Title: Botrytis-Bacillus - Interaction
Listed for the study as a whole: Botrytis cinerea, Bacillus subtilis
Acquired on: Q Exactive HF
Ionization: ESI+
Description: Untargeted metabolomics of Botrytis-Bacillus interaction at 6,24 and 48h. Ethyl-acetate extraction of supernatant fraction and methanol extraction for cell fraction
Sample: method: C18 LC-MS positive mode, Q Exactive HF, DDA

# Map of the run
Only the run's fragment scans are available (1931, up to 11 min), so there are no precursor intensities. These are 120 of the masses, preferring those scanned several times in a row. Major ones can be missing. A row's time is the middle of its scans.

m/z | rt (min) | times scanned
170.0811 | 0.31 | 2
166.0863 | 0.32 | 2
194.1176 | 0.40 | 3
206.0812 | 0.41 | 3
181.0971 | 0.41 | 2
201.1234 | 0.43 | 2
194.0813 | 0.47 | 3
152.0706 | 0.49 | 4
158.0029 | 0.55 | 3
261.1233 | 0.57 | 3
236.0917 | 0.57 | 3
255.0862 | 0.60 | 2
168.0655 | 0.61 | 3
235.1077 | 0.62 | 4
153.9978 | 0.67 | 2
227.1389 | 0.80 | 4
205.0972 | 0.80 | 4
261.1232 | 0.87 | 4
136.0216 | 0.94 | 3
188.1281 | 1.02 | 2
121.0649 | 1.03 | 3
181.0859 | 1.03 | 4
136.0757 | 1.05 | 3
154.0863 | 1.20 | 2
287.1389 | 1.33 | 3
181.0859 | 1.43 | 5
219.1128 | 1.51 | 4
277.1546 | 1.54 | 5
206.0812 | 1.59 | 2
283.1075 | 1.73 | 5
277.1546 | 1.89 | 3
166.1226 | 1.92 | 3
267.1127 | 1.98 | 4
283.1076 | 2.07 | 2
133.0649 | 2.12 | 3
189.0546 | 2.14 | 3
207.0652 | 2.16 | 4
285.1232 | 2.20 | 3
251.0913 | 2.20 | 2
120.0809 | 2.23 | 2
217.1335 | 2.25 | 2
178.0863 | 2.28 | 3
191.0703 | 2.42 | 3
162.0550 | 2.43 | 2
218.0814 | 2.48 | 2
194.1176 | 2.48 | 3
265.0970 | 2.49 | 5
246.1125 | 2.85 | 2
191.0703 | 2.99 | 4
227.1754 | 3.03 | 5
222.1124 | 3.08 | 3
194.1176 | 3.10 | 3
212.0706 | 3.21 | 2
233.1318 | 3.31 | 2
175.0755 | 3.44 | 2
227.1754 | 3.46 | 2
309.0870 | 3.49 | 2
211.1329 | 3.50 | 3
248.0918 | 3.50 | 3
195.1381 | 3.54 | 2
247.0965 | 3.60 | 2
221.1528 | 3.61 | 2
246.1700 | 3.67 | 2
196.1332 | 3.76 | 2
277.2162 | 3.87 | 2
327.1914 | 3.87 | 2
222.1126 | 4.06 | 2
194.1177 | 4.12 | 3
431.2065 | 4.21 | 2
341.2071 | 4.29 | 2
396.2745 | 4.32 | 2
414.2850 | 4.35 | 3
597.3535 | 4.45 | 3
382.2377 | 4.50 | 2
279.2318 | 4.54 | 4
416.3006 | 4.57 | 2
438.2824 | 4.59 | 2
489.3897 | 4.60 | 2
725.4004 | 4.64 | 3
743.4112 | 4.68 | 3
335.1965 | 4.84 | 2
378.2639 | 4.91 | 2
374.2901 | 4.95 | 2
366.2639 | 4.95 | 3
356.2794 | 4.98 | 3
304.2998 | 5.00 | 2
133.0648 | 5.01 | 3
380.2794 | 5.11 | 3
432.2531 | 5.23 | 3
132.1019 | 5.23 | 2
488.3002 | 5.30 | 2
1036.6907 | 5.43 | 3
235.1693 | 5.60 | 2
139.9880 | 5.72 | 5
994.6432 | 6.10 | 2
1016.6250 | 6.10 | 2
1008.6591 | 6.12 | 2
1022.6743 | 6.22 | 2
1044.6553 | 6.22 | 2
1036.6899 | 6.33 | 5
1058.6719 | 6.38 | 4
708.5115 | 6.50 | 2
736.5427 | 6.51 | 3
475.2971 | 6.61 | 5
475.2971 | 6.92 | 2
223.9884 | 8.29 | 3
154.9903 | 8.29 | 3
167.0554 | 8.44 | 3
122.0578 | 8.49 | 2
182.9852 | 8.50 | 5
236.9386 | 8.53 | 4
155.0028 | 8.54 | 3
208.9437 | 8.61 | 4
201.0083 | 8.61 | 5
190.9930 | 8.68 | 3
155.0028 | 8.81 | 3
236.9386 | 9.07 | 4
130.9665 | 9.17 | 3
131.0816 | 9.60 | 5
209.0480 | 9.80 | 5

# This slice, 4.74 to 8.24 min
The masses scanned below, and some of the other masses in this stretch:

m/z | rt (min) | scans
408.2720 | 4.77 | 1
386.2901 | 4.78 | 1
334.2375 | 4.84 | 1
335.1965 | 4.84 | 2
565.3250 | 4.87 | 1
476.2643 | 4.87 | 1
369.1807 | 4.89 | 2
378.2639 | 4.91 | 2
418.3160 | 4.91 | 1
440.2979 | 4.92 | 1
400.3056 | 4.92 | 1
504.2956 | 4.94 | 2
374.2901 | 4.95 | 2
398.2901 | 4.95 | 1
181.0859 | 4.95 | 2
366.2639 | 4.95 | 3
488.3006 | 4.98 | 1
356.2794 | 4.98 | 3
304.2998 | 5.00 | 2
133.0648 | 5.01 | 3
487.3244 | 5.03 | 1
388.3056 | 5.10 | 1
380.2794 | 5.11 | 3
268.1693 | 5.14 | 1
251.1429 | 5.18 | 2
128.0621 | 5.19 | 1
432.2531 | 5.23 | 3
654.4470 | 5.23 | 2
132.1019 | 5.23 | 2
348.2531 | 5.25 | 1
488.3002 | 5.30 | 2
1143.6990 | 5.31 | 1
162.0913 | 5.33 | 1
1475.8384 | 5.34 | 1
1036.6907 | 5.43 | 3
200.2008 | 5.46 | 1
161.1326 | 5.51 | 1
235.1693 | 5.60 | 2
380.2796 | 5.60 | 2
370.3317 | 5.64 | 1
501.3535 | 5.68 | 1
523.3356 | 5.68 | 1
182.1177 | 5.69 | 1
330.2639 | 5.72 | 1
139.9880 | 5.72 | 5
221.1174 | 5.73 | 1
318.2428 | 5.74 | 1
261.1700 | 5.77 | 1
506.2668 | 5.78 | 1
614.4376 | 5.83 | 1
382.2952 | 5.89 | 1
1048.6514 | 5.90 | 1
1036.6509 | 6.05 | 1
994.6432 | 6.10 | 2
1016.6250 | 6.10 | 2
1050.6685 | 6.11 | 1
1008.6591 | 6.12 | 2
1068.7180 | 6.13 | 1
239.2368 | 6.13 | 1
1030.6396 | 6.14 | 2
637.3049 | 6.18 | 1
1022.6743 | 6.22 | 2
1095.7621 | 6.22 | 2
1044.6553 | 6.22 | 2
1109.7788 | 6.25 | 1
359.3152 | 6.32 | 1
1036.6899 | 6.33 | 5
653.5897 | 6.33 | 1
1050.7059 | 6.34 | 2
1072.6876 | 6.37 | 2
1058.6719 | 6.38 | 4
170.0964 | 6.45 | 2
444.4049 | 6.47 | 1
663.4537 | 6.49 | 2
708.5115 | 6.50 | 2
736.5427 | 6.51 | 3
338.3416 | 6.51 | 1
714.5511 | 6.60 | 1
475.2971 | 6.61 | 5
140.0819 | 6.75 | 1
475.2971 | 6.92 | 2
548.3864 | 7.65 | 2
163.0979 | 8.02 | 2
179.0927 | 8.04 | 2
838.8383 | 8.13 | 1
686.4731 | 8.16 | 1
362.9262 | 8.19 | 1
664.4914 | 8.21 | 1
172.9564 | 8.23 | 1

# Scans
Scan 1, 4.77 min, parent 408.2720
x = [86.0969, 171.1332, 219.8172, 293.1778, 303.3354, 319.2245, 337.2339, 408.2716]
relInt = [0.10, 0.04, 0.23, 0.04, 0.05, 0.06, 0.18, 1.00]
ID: Composition C21H39NNaO5+; not identified further. Another ion of the same compound would help confirm this.

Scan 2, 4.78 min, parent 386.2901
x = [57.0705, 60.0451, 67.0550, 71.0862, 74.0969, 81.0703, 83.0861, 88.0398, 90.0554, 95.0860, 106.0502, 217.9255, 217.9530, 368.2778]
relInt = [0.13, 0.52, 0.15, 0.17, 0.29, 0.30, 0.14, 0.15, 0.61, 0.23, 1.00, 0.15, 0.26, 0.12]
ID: Assigned product ions: 106.0502 C3H8NO3+, 90.0554 C3H8NO2+, 81.0703 C6H9+, 60.0451 C2H6NO+. Ion C21H40NO5+, likely [M+H]+ of C21H39NO5; structure open. (p = 0.94) Likely class: Carboxylic acids and derivatives.

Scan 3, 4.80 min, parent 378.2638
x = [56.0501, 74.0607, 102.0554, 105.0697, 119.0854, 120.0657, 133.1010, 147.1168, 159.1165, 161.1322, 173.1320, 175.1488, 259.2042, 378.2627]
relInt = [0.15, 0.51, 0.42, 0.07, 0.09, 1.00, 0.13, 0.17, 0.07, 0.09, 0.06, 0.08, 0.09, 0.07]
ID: Assigned ions: 147.1168 C11H15+, 120.0657 C4H10NO3+, 102.0554 C4H8NO2+, 74.0607 C3H8NO+. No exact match. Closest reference: dodecanoylhomoserine, CCCCCCCCCCCC(=O)NC(CCO)C(=O)O ([M+H]+ 302.2326), shifted by +76.0313 (+C6H4). 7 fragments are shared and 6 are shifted. That gives C22H35NO4 ([M+H]+). The link is tentative.

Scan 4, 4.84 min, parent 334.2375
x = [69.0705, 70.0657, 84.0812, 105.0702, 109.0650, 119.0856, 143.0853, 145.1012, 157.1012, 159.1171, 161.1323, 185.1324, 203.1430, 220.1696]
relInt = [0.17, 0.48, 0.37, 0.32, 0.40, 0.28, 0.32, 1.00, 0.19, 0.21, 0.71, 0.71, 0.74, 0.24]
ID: Assigned ions: 203.1430 C14H19O+, 185.1324 C14H17+, 161.1323 C12H17+, 145.1012 C11H13+. Composition C20H32NO3+; not identified further. (p = 1.00)

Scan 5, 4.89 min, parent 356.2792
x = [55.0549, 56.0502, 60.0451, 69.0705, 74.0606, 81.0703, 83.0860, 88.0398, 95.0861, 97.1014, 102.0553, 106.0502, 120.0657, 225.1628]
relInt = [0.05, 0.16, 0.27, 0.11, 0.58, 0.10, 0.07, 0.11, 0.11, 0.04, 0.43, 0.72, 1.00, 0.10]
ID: Fragments: 120.0657 C4H10NO3+, 106.0502 C3H8NO3+, 102.0553 C4H8NO2+, 74.0606 C3H8NO+, 60.0451 C2H6NO+, 56.0502 C3H6N+. Ion C20H38NO4+, likely [M+H]+ of C20H37NO4; structure open. (p = 0.96) Likely class: Carboxylic acids and derivatives.

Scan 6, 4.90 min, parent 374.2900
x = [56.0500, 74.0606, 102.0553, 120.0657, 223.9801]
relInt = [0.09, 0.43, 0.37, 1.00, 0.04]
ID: Fragment formulas: 120.0657 C4H10NO3+, 102.0553 C4H8NO2+, 74.0606 C3H8NO+. Ion C20H40NO5+, likely [M+H]+ of C20H39NO5; structure open. (p = 0.98). Likely class: Carboxylic acids and derivatives.
Candidates for C20H39NO5 [M+H]+, with the chance of each:
- CC(O)C(NC(=O)CCCCCCCCCCCCCCCO)C(=O)O (in silico) (5%)
- CCCCCCC(O)CCCCCCCCC(=O)NC(C(=O)O)C(C)O (in silico) (5%)
- CCCCCCCCCCCCCCC(O)C(=O)NC(C(=O)O)C(C)O (in silico) (3%)
- other (87%)

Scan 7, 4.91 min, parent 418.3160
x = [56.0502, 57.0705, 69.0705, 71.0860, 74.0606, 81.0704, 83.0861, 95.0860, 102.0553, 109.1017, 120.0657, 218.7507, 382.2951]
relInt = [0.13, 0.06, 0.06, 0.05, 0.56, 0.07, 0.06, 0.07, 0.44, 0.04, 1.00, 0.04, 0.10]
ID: Assigned product ions: 120.0657 C4H10NO3+, 102.0553 C4H8NO2+, 74.0606 C3H8NO+. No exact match. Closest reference: 3-hydroxyhexadecanoyl homoserine, CCCCCCCCCCCCCC(O)CC(=O)NC(CCO)C(=O)O ([M+H]+ 374.2901), shifted by +44.0262 (+C2H4O). 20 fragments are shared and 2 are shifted. So [M+H]+ of C22H43NO6. The formula is firmer than the structure.

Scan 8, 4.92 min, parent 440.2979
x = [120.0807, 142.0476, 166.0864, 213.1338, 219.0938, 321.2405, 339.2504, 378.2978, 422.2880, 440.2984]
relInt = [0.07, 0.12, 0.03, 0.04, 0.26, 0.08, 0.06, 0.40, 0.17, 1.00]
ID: Elutes with scan 7, and the two masses fit one molecule, C22H43NO6, as [M+H]+ there and [M+Na]+ here. The ion is then C22H43NNaO6+.

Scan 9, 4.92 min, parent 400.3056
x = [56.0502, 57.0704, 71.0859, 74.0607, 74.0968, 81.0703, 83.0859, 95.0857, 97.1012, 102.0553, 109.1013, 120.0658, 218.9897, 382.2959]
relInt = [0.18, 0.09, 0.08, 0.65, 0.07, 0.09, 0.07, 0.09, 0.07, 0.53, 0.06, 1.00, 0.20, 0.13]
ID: Elutes with scan 7, and the two masses fit one molecule, C22H43NO6, as [M+H]+ there and [M+H-H2O]+ here. The ion is then C22H42NO5+.

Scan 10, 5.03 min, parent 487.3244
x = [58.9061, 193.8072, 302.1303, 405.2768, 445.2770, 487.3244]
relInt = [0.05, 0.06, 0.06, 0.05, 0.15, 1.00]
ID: Best ion formula, uncertain: C24H48NaO8+. This scan alone may not settle the call.

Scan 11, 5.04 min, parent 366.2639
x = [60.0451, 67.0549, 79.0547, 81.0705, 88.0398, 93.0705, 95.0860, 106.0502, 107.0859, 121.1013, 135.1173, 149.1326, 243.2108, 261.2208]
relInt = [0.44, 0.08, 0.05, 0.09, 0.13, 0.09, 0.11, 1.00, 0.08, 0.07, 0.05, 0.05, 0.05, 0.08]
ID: Assigned ions: 106.0502 C3H8NO3+, 60.0451 C2H6NO+. Ion C21H36NO4+, likely [M+H]+ of C21H35NO4; structure open. (p = 0.98) Likely class: Carboxylic acids and derivatives.

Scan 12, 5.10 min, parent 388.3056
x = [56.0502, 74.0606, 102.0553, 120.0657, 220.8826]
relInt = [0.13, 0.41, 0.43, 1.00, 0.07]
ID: Peaks explained: 120.0657 C4H10NO3+, 102.0553 C4H8NO2+, 74.0606 C3H8NO+, 56.0502 C3H6N+. Ion C21H42NO5+, likely [M+H]+ of C21H41NO5; structure open. (p = 0.94) Likely class: Carboxylic acids and derivatives.

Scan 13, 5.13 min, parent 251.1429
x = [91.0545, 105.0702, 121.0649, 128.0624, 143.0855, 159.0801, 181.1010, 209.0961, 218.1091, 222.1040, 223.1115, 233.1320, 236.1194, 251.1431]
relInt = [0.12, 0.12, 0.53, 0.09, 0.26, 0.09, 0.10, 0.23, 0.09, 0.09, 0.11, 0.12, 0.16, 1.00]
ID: Assigned ions: 233.1320 C18H17+, 209.0961 C15H13O+, 143.0855 C11H11+, 121.0649 C8H9O+, 105.0702 C8H9+, 91.0545 C7H7+. Composition C18H19O+; not identified further. (p = 0.99)

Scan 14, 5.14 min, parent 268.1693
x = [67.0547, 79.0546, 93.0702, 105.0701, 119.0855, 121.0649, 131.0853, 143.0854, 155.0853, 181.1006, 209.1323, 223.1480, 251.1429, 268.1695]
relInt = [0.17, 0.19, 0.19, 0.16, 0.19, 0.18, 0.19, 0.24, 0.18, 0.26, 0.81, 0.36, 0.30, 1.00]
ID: Fragments: 251.1429 C18H19O+, 223.1480 C17H19+, 209.1323 C16H17+, 181.1006 C14H13+, 143.0854 C11H11+, 79.0546 C6H7+. Composition C18H22NO+; not identified further. (p = 0.99)

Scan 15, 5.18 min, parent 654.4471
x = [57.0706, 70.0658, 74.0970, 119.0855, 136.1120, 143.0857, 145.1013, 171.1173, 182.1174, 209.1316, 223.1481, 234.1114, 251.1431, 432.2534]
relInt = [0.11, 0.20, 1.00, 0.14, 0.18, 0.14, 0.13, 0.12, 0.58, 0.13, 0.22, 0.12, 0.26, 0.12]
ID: By mass alone: 143.0857 C11H11+, 136.1120 C9H14N+, 119.0855 C9H11+, 74.0970 C4H12N+, 70.0658 C4H8N+. Often a marker: 70.0658 (proline immonium); isomers are possible.

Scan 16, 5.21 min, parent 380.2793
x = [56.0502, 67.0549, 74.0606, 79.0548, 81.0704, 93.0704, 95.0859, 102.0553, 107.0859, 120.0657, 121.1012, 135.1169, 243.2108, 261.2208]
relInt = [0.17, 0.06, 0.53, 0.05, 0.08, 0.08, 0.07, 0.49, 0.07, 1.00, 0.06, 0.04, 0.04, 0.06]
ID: Fragment formulas: 120.0657 C4H10NO3+, 74.0606 C3H8NO+. Ion C22H38NO4+, likely [M+H]+ of C22H37NO4; structure open. (p = 0.97) Likely class: Carboxylic acids and derivatives.

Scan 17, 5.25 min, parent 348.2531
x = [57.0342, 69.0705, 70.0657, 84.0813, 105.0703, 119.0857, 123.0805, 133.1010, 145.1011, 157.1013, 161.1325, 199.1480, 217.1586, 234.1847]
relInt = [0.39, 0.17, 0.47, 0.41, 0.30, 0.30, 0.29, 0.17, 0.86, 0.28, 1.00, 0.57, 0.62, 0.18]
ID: Composition C21H34NO3+; not identified further. (p = 0.99)

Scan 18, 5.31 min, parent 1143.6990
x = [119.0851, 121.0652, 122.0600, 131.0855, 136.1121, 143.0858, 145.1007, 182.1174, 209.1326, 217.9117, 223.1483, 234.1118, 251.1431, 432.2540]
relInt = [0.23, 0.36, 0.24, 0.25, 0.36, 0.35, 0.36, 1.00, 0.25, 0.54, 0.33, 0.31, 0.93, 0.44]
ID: By mass alone: 143.0858 C11H11+, 136.1121 C9H14N+, 131.0855 C10H11+, 122.0600 C7H8NO+, 121.0652 C8H9O+.

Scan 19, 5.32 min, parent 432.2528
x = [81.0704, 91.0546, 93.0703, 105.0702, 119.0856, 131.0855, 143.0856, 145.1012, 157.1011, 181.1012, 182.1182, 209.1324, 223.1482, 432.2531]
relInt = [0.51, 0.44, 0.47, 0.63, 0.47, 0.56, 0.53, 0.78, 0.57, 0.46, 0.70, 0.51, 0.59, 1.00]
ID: Assigned ions: 223.1482 C17H19+, 182.1182 C10H16NO2+, 145.1012 C11H13+, 105.0702 C8H9+. Composition C28H34NO3+; not identified further. (p = 0.94)

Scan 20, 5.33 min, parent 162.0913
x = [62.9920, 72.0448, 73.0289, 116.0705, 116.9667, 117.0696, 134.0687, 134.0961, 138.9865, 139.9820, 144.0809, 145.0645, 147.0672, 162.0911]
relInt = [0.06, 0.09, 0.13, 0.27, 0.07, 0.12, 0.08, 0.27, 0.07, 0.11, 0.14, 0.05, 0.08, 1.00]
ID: Neutral losses: NH3 to 145.0645, H2O to 144.0809, CO to 134.0961, CH3NO to 117.0696. Peaks explained: 144.0809 C10H10N+, 134.0961 C9H12N+, 117.0696 C9H9+, 72.0448 C3H6NO+. Ion C10H12NO+, likely [M+H]+ of C10H11NO; structure open.

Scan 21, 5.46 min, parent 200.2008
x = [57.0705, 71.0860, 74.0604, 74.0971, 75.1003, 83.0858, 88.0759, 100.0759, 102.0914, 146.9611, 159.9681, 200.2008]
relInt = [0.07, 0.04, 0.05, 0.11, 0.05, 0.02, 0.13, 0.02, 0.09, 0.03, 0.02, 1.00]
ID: Assigned ions: 102.0914 C5H12NO+, 88.0759 C4H10NO+, 74.0971 C4H12N+, 74.0604 C3H8NO+, 71.0860 C5H11+, 57.0705 C4H9+. Ion C12H26NO+, likely [M+H]+ of C12H25NO; structure open. (p = 0.96). Likely class: Fatty Acyls.
Candidates for C12H25NO [M+H]+, with the chance of each:
- Dodecanamide, CCCCCCCCCCCC(N)=O (38%)
- N,N-Dimethyldecanamide, CCCCCCCCCC(=O)N(C)C (6%)
- other (56%)

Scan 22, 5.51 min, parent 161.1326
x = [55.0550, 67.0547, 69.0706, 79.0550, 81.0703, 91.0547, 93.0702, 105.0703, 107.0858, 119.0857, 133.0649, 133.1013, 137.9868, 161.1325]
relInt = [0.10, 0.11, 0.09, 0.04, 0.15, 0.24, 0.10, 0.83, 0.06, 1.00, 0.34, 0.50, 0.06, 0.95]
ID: Fragments: 119.0857 C9H11+, 105.0703 C8H9+. Composition C12H17+; not identified further. (p = 1.00)

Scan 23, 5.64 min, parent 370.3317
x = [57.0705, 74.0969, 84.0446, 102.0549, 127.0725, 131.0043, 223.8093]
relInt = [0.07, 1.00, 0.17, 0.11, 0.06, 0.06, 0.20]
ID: Assigned ions: 102.0549 C4H8NO2+, 84.0446 C4H6NO+, 74.0969 C4H12N+, 57.0705 C4H9+. Composition C22H44NO3+; not identified further. (p = 1.00)

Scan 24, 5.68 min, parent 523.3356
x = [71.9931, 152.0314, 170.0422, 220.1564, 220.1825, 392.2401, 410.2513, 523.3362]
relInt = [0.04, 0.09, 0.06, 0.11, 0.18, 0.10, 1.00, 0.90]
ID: Fragments: 410.2513 C20H37NNaO6+, 152.0314 C5H7NNaO3+. Ion C26H48N2NaO7+, likely [M+Na]+ of C26H48N2O7; structure open. (p = 0.96) Likely class: Carboxylic acids and derivatives.

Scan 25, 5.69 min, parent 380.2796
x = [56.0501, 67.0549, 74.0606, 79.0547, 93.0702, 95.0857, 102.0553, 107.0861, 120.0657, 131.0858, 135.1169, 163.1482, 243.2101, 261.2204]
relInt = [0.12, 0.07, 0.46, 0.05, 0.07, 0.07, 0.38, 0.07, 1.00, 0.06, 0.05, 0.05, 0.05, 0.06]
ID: Fragment formulas: 120.0657 C4H10NO3+, 74.0606 C3H8NO+. Ion C22H38NO4+, likely [M+H]+ of C22H37NO4; structure open. (p = 0.97) Likely class: Carboxylic acids and derivatives.

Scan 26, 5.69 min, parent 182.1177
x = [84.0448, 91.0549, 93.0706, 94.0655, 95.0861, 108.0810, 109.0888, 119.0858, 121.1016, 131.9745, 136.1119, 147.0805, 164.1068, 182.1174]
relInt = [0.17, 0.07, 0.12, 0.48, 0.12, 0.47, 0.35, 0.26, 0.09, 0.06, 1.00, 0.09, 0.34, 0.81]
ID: Neutral losses: H2O to 164.1068, CH2O2 to 136.1119. Assigned ions: 164.1068 C10H14NO+, 136.1119 C9H14N+, 119.0858 C9H11+, 108.0810 C7H10N+, 94.0655 C6H8N+, 84.0448 C4H6NO+. Ion C10H16NO2+, likely [M+H]+ of C10H15NO2; structure open. (p = 0.81)

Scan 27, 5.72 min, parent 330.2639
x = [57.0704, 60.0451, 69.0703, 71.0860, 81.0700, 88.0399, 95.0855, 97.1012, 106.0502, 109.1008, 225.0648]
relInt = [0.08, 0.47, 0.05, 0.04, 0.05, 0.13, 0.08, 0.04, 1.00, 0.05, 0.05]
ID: Fragments: 106.0502 C3H8NO3+, 95.0855 C7H11+, 88.0399 C3H6NO2+, 60.0451 C2H6NO+. Ion C18H36NO4+, likely [M+H]+ of C18H35NO4; structure open. (p = 0.99) Likely class: Carboxylic acids and derivatives.

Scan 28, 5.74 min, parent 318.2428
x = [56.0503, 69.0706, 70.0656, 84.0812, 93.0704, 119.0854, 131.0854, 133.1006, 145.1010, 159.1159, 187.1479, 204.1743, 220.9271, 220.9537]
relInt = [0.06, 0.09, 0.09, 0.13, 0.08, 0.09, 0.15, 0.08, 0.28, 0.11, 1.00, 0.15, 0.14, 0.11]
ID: Assigned product ions: 187.1479 C14H19+, 145.1010 C11H13+, 131.0854 C10H11+. Composition C20H32NO2+; not identified further. (p = 1.00)

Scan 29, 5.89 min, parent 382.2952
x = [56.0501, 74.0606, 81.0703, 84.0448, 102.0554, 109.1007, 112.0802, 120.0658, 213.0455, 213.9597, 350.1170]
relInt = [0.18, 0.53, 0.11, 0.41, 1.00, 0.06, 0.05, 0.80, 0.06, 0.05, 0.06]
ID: Assigned product ions: 120.0658 C4H10NO3+, 102.0554 C4H8NO2+, 84.0448 C4H6NO+, 74.0606 C3H8NO+. Composition C22H40NO4+; not identified further. (p = 1.00)

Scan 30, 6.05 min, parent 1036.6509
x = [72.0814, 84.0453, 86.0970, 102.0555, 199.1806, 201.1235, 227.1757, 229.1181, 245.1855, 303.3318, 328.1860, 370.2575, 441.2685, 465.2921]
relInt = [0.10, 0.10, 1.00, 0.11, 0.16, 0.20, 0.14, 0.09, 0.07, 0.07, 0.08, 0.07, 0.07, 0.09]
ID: Level 3: related to the [M+H]+ ion of Surfactin B, CC(C)CCCCCCCCC1CC(=O)NC(CCC(=O)O)C(=O)NC(CC(C)C)C(=O)NC(CC(C)C)C(=O)NC(C(C)C)C(=O)NC(CC(=O)O)C(=O)NC(CC(C)C)C(=O)NC(CC(C)C)C(=O)O1, with +O -H2 (+13.9793 Da). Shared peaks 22, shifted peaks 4. That gives C52H89N7O14 ([M+H]+). Probably CH2 oxidized to a carbonyl; the site is not known. The link is tentative.

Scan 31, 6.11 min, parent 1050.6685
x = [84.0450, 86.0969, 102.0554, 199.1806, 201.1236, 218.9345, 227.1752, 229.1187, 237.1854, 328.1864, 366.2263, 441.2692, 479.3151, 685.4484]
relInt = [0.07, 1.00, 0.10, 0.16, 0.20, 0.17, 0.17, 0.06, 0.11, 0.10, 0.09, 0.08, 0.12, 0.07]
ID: Peaks explained: 227.1752 C12H23N2O2+, 201.1236 C9H17N2O3+, 199.1806 C11H23N2O+, 86.0969 C5H12N+. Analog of Surfactin A (CC(C)CCCCCCCC1CC(=O)NC(CCC(=O)O)C(=O)NC(CC(C)C)C(=O)NC(CC(C)C)C(=O)NC(C(C)C)C(=O)NC(CC(=O)O)C(=O)NC(CC(C)C)C(=O)NC(CC(C)C)C(=O)O1); mass difference +42.0106, +C2H2O. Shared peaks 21, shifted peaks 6. That gives C53H91N7O14 ([M+H]+). The scaffold is a hypothesis.

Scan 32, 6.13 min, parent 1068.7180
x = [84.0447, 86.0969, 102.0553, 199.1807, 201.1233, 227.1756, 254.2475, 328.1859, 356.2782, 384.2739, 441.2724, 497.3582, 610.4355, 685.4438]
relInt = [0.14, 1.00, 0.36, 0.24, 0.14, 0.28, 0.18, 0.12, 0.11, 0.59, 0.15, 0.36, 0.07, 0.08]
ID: Best ion formula, uncertain: C54H98N7O14+. Another ion of the same compound would help confirm this. (p = 0.55)

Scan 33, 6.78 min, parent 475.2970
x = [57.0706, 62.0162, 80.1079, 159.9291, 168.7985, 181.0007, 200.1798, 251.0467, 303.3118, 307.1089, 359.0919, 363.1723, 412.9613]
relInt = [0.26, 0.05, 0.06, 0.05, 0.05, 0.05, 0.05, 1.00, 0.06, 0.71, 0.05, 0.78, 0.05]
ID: Fragments: 363.1723 C20H28O4P+, 251.0467 C12H12O4P+, 57.0706 C4H9+. Tentatively bis(2,4-ditert-butylphenyl) hydrogen phosphate, CC(C)(C)c1ccc(OP(=O)(O)Oc2ccc(C(C)(C)C)cc2C(C)(C)C)c(C(C)(C)C)c1 (C28H43O4P, [M+H]+). (p = 0.56). Likely class: Organic phosphoric acids and derivatives.
Candidates for C28H43O4P [M+H]+, with the chance of each:
- bis(2,4-ditert-butylphenyl) hydrogen phosphate, CC(C)(C)c1ccc(OP(=O)(O)Oc2ccc(C(C)(C)C)cc2C(C)(C)C)c(C(C)(C)C)c1 (56%)
- other (44%)

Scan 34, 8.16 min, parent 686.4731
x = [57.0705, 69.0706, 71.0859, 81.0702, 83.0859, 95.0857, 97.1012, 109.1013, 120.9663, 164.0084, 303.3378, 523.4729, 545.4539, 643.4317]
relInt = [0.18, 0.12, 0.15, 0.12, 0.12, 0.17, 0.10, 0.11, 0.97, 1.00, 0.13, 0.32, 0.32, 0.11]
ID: Fragment formulas: 545.4539 C33H62NaO4+, 523.4729 C33H63O4+, 164.0084 C2H8NNaO4P+, 95.0857 C7H11+, 71.0859 C5H11+, 57.0705 C4H9+. Ion C35H70NNaO8P+, likely [M+Na]+ of C35H70NO8P; structure open. (p = 0.95) Likely class: Glycerophospholipids.

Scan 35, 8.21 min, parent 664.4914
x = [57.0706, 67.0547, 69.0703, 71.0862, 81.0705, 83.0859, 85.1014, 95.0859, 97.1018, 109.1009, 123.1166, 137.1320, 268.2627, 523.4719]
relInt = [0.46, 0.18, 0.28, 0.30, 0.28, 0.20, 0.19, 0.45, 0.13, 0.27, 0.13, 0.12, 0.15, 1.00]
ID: Elutes with scan 34, and together they fit one molecule, C35H70NO8P, as [M+Na]+ there and [M+H]+ here. Assigned ions: 523.4719 C33H63O4+, 95.0859 C7H11+, 81.0705 C6H9+, 71.0862 C5H11+, 69.0703 C5H9+, 57.0706 C4H9+. phosphatidylethanolamine; PE 30:0; C35H70NO8P; [M+H]+. Only the total of carbons and double bonds is known.

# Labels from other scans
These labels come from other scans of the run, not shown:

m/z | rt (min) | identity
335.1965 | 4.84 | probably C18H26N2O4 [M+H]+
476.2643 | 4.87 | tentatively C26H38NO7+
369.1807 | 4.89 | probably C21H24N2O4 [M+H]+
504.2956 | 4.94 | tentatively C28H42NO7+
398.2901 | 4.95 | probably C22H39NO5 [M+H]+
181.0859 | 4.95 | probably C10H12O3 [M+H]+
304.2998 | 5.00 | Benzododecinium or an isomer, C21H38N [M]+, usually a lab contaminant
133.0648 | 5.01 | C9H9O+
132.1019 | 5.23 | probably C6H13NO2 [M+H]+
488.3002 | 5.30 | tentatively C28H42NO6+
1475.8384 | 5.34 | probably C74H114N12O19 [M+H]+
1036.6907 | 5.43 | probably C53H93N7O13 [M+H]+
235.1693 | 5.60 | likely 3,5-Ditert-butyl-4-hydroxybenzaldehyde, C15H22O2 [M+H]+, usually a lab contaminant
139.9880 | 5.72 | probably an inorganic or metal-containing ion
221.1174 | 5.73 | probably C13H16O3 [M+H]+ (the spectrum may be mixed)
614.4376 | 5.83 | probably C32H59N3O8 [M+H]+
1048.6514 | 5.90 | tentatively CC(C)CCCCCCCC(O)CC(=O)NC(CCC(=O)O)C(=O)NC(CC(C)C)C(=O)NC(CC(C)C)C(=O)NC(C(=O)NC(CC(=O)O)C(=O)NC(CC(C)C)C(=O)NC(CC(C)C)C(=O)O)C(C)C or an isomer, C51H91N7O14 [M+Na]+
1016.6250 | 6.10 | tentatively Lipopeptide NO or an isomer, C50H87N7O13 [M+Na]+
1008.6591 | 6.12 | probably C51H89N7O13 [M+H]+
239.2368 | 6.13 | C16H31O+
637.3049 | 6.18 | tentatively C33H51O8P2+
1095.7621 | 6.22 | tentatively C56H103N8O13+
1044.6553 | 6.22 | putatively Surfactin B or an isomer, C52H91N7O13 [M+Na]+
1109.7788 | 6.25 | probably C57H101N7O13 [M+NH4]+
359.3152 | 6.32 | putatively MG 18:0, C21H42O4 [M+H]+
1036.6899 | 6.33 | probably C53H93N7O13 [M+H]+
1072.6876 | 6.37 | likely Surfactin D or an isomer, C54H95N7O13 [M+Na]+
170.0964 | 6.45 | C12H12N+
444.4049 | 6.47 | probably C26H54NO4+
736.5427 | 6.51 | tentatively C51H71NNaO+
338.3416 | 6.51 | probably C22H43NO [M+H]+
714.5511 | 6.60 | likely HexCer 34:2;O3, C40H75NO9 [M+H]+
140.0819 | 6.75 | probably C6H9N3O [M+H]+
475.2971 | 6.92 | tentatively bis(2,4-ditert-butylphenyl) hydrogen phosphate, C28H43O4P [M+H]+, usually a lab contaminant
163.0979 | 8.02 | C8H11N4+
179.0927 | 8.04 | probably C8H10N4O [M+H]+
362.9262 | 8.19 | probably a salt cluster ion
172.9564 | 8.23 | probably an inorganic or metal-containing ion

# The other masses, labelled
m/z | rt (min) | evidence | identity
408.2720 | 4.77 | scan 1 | probably C21H39NNaO5+
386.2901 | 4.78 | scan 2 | probably C21H39NO5 [M+H]+
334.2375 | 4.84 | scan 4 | C20H32NO3+
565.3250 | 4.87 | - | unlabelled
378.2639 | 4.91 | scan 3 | probably C22H35NO4 [M+H]+
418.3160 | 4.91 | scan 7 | probably C22H43NO6 [M+H]+
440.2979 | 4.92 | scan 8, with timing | probably [M+Na]+ of the molecule that gives 418.3160 (C22H43NO6)
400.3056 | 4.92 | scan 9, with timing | probably [M+H-H2O]+ of the molecule that gives 418.3160 (C22H43NO6)
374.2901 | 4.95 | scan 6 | probably C20H39NO5 [M+H]+
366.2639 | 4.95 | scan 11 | probably C21H35NO4 [M+H]+
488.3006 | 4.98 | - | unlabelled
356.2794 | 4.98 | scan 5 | probably C20H37NO4 [M+H]+
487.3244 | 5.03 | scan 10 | tentatively C24H48NaO8+
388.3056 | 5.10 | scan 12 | probably C21H41NO5 [M+H]+
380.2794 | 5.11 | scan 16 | probably C22H37NO4 [M+H]+
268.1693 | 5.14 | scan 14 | C18H22NO+
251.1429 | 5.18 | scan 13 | C18H19O+
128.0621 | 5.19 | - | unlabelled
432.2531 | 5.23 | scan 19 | C28H34NO3+
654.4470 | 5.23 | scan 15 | unlabelled
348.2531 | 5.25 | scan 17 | C21H34NO3+
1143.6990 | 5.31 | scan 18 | unlabelled
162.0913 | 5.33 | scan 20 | probably C10H11NO [M+H]+
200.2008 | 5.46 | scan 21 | probably C12H25NO [M+H]+
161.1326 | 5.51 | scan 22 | C12H17+
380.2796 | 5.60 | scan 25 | probably C22H37NO4 [M+H]+
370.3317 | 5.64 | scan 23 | C22H44NO3+
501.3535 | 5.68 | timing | probably [M+H]+ of the molecule that gives 523.3356 (C26H48N2O7)
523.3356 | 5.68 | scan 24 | probably C26H48N2O7 [M+Na]+
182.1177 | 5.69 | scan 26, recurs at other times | probably C10H15NO2 [M+H]+ (perhaps background, or a peak's tail)
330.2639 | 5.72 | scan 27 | probably C18H35NO4 [M+H]+
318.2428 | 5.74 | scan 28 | C20H32NO2+
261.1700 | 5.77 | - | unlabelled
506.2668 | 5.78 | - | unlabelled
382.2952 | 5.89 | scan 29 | C22H40NO4+
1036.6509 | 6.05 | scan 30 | probably C52H89N7O14 [M+H]+
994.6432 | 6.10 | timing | probably [M+H]+ of the molecule that gives 1016.6250 (tentatively Lipopeptide NO or an isomer)
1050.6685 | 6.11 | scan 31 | probably C53H91N7O14 [M+H]+
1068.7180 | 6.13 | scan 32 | tentatively C54H98N7O14+
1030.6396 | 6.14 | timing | probably [M+Na]+ of the molecule that gives 1008.6591 (C51H89N7O13)
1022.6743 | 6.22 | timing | probably [M+H]+ of the molecule that gives 1044.6553 (putatively Surfactin B or an isomer)
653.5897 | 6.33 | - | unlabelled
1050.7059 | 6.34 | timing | probably [M+H]+ of the molecule that gives 1072.6876 (likely Surfactin D or an isomer)
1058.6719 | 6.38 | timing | probably [M+Na]+ of the molecule that gives 1036.6899 (C53H93N7O13)
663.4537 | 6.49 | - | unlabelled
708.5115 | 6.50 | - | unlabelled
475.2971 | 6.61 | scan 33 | tentatively bis(2,4-ditert-butylphenyl) hydrogen phosphate, C28H43O4P [M+H]+, usually a lab contaminant
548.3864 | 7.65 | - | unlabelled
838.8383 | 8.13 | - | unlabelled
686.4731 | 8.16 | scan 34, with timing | probably [M+Na]+ of the molecule that gives 664.4914 (PE 30:0)
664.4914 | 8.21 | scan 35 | PE 30:0, C35H70NO8P [M+H]+

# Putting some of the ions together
- At 4.91 min, 3 masses probably come from one molecule, C22H43NO6: 418.3160 [M+H]+, 440.2979 [M+Na]+ and 400.3056 [M+H-H2O]+.
- At 5.68 min, 2 masses probably come from one molecule, C26H48N2O7: 523.3356 [M+Na]+ and 501.3535 [M+H]+.
- At 6.10 min, 2 masses probably come from one molecule, tentatively Lipopeptide NO or an isomer (C50H87N7O13): 1016.6250 [M+Na]+ and 994.6432 [M+H]+.
- At 6.12 min, 2 masses probably come from one molecule, C51H89N7O13: 1008.6591 [M+H]+ and 1030.6396 [M+Na]+.
- At 6.22 min, 2 masses probably come from one molecule, putatively Surfactin B or an isomer (C52H91N7O13): 1044.6553 [M+Na]+ and 1022.6743 [M+H]+.
- At 6.33 min, 2 masses probably come from one molecule, C53H93N7O13: 1036.6899 [M+H]+ and 1058.6719 [M+Na]+.
- At 6.37 min, 2 masses probably come from one molecule, likely Surfactin D or an isomer (C54H95N7O13): 1072.6876 [M+Na]+ and 1050.7059 [M+H]+.
- At 8.21 min, 2 masses probably come from one molecule, PE 30:0 (C35H70NO8P): 664.4914 [M+H]+ and 686.4731 [M+Na]+.